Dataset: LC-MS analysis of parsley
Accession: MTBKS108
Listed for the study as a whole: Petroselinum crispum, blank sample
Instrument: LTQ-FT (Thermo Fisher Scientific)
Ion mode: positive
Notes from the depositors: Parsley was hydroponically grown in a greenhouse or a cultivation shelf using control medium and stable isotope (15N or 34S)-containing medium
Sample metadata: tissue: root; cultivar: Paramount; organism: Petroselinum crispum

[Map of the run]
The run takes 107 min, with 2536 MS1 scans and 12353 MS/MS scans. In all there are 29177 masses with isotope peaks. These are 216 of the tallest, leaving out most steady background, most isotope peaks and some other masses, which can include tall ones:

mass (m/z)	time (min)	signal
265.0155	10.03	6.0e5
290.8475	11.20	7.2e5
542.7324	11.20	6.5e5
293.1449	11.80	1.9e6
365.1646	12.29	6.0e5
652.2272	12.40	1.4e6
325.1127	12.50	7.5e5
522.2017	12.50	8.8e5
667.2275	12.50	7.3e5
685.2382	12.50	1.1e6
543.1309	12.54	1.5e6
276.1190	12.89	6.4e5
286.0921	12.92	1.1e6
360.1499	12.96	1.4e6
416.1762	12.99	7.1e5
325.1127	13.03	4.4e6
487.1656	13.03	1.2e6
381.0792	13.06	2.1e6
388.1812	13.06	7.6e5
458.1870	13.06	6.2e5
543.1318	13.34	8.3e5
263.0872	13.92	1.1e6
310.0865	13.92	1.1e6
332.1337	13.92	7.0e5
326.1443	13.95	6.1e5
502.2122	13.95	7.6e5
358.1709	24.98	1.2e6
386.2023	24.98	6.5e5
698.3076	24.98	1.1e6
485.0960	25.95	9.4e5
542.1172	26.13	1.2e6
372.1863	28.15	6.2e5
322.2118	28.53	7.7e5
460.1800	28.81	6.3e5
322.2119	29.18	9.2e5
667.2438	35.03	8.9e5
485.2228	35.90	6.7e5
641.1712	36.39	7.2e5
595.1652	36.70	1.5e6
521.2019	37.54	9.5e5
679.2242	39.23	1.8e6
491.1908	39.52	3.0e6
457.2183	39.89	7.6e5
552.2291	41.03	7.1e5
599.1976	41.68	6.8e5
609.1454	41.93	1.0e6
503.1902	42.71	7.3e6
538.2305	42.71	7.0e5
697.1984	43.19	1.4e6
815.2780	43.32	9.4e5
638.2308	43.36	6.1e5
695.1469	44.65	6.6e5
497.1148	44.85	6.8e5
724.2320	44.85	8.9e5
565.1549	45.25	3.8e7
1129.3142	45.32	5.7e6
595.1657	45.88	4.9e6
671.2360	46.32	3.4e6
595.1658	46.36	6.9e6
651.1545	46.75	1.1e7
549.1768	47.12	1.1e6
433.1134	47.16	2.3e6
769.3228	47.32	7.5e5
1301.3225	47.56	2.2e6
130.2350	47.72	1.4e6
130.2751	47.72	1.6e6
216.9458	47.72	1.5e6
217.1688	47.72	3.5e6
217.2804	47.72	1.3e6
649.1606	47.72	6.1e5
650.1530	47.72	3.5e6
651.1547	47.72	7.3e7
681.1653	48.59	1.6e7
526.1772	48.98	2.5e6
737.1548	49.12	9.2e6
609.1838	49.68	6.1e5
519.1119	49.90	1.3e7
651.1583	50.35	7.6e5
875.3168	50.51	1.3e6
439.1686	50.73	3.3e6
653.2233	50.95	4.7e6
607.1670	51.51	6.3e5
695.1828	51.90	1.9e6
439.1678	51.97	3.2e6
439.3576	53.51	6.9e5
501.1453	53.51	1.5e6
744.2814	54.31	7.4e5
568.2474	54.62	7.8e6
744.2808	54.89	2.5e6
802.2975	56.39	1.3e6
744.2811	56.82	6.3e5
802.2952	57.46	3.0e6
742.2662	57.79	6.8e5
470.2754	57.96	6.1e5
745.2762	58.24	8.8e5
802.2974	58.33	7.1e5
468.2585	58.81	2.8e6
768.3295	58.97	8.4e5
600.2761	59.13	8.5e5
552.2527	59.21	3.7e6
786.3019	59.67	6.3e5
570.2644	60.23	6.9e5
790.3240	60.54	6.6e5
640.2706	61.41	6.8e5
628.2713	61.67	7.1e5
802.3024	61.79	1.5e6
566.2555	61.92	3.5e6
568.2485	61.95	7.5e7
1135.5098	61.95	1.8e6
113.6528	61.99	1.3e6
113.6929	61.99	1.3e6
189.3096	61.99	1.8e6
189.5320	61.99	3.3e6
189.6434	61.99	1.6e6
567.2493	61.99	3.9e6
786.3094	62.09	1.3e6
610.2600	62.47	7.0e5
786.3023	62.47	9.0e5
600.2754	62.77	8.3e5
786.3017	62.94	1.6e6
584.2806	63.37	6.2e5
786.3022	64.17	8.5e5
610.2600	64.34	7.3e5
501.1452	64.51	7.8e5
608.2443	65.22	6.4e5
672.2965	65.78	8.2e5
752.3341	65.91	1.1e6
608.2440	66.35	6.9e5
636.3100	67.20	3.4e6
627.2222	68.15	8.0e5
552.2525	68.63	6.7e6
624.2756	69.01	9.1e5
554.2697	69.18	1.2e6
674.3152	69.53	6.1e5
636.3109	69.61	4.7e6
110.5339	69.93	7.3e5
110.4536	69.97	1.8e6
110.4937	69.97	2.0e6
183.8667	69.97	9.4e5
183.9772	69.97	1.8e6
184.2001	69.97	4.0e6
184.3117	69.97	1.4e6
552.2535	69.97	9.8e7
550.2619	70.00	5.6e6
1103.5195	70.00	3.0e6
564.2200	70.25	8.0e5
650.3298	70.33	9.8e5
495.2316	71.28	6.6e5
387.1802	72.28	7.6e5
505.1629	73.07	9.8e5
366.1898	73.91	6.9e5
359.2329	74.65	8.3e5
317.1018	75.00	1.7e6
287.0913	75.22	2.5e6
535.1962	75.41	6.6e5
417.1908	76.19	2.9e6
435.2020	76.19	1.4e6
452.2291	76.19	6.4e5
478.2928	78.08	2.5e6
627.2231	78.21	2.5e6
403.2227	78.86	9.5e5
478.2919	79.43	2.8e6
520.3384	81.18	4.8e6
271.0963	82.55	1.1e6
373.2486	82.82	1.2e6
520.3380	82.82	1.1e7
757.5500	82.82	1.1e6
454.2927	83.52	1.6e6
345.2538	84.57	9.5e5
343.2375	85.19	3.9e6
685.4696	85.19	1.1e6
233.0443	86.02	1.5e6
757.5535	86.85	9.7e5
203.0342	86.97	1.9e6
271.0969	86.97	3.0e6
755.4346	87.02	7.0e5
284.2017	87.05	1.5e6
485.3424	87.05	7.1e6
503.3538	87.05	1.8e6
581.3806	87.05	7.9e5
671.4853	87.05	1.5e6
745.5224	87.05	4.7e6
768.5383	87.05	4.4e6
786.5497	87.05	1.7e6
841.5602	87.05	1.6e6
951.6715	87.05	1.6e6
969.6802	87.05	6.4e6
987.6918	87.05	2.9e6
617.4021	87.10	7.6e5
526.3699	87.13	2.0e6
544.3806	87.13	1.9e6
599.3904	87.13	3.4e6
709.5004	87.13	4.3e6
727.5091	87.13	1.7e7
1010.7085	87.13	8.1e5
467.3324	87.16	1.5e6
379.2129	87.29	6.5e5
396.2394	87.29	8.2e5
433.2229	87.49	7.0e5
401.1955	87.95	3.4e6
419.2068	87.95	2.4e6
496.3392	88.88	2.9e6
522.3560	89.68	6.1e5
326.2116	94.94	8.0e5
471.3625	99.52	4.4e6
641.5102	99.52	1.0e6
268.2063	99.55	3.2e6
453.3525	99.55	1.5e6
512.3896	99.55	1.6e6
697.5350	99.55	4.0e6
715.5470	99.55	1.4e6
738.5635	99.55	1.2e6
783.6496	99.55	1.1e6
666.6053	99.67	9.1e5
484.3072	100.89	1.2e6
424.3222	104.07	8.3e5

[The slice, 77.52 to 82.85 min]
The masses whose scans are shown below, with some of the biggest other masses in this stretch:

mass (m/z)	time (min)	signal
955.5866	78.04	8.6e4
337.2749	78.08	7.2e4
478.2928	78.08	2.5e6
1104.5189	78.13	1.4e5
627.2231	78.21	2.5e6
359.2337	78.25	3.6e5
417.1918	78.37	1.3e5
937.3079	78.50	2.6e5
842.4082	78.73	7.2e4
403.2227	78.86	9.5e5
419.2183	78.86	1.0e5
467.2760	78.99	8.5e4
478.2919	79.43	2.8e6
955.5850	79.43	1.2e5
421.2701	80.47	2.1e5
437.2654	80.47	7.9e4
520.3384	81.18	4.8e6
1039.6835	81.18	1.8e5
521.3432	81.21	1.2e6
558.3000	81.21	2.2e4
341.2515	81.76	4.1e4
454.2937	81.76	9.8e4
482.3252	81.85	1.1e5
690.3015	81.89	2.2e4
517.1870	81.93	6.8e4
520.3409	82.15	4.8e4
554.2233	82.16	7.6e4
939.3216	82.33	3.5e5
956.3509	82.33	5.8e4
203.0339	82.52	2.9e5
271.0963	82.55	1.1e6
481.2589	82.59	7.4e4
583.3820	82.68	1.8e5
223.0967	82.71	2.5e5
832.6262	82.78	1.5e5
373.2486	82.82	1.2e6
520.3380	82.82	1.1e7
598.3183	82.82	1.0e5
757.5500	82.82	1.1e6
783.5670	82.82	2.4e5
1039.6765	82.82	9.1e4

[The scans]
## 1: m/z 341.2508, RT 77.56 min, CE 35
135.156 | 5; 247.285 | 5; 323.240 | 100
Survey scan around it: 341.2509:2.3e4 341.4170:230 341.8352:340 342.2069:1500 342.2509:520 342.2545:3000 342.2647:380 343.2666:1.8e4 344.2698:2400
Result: Ranked ion formulas (unconfirmed): C20H37O2S+, score 0.16. Precursor loses H2O to 323.240.

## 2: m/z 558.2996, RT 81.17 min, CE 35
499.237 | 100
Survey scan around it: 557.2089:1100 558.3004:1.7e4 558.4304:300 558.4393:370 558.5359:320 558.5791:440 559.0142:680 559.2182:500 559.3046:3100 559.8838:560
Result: Ranked ion formulas (unconfirmed): C30H44N3O5S+, score 0.12.

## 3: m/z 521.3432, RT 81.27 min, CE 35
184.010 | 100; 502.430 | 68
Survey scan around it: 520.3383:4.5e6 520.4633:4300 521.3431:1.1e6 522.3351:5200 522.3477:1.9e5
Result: Ion formula probably C26H51NO7P+. The selected precursor is its M+1 isotope peak.

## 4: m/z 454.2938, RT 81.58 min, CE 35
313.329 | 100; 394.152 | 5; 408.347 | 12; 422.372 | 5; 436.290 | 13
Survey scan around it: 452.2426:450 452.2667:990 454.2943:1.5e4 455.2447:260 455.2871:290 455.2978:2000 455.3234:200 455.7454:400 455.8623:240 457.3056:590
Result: Ion formula probably C21H45NO7P+. A better scan would help confirm this.

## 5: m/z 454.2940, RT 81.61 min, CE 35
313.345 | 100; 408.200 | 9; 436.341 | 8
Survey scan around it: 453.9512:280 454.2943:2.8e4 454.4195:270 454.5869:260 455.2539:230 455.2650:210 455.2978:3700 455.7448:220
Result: Ion formula probably C21H45NO7P+. A better scan would help confirm this. Much of the strong signal is not assigned to this ion.

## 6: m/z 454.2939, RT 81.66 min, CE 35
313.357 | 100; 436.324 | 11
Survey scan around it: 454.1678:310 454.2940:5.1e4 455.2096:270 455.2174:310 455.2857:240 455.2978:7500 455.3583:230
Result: Ion formula probably C21H45NO7P+. A better scan would help confirm this. Much of the strong signal is not assigned to this ion.

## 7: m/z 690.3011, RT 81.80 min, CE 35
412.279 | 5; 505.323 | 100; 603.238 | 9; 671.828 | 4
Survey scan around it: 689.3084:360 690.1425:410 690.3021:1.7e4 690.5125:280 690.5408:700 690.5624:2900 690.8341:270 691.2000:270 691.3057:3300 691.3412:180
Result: Ranked ion formulas (unconfirmed): C38H48N3O5S2+, score 0.12.

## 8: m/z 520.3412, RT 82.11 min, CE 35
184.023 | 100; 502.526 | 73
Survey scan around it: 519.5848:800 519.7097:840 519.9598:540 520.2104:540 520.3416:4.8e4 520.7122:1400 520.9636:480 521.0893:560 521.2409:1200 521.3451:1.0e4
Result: Ion formula probably C26H51NO7P+. A better scan would help confirm this.

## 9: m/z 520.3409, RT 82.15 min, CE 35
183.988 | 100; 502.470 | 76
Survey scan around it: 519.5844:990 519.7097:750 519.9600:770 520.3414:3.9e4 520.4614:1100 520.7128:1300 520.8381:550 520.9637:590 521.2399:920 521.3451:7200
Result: Ion formula probably C26H51NO7P+. A better scan would help confirm this.

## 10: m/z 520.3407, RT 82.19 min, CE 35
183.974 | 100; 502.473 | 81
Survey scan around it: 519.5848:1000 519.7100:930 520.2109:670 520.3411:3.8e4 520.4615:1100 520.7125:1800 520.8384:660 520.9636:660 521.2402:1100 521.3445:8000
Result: Ion formula probably C26H51NO7P+. A better scan would help confirm this. Much of the strong signal is not assigned to this ion.

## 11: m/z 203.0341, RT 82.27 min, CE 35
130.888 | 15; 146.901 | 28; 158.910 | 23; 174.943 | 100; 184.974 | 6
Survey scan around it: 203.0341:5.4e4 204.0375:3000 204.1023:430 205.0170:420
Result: Reads as inorganic or metal-containing ion. (p = 0.65)

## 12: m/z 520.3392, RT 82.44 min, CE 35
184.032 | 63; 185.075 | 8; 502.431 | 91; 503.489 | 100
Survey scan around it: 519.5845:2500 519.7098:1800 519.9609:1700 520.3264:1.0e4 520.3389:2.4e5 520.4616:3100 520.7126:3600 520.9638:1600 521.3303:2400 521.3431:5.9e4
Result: Ion formula probably C26H51NO7P+. A better scan would help confirm this. Much of the strong signal is not assigned to this ion.

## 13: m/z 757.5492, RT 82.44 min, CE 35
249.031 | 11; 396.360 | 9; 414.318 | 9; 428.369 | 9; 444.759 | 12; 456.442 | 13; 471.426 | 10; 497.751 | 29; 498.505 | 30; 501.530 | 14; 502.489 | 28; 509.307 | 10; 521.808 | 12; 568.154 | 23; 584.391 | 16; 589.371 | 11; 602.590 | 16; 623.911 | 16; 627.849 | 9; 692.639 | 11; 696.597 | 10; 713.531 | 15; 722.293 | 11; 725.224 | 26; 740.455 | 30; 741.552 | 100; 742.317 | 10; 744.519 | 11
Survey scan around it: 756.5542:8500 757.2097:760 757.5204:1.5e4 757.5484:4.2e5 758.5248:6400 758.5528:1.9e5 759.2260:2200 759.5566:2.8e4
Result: Ion formula probably C41H78N2O8P+.

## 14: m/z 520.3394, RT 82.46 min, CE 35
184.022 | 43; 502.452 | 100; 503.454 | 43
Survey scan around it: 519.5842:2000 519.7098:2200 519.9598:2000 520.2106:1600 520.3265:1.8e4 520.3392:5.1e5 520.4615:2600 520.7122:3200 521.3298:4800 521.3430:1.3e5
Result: Ion formula probably C26H51NO7P+. A better scan would help confirm this. Much of the strong signal is not assigned to this ion.

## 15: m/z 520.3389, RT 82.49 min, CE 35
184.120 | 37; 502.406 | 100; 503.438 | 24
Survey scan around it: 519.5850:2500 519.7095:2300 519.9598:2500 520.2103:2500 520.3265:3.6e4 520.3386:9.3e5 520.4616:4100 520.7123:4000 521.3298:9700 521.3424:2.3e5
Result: Ion formula probably C26H51NO7P+. A better scan would help confirm this. Much of the strong signal is not assigned to this ion.

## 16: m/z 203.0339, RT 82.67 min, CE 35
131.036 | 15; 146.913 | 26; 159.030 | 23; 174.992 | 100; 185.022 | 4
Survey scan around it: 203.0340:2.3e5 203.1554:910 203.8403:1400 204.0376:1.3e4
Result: Composition C11H7O4+; not identified further. A better scan would help confirm this. Much of the strong signal is not assigned to this ion.

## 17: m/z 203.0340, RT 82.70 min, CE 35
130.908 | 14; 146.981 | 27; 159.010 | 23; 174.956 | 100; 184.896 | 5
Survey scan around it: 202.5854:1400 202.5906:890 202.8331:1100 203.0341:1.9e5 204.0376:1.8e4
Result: Reads as inorganic or metal-containing ion. (p = 0.65)

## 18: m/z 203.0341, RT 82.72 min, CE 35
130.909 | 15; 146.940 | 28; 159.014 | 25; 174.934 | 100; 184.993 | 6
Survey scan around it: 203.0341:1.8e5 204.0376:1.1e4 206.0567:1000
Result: Reads as inorganic or metal-containing ion. (p = 0.65)

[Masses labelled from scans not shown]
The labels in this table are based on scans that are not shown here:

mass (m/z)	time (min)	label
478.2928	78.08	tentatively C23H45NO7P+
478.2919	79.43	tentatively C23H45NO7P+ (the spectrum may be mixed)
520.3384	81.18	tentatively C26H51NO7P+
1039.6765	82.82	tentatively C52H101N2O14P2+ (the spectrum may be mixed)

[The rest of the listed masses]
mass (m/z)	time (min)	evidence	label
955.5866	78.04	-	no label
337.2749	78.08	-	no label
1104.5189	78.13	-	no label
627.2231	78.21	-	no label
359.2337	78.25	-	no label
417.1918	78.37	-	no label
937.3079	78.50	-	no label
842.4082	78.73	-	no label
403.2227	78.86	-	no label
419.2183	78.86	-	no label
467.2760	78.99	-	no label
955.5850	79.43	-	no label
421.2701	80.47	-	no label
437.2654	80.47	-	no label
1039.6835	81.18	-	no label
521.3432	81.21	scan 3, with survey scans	probably an isotope peak of 520.3384
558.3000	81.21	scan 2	no label
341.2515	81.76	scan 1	no label
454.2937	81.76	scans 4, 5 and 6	tentatively C21H45NO7P+
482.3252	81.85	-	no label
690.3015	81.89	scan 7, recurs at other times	no label (perhaps background, or a peak's tail)
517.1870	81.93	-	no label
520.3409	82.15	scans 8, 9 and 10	tentatively C26H51NO7P+
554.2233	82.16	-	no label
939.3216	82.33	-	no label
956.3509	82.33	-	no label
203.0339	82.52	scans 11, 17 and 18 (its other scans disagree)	probably an inorganic or metal-containing ion
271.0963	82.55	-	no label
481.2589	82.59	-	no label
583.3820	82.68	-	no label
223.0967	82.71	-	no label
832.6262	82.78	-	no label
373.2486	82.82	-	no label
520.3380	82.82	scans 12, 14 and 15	tentatively C26H51NO7P+ (the spectrum may be mixed)
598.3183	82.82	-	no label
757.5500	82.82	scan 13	tentatively C41H78N2O8P+
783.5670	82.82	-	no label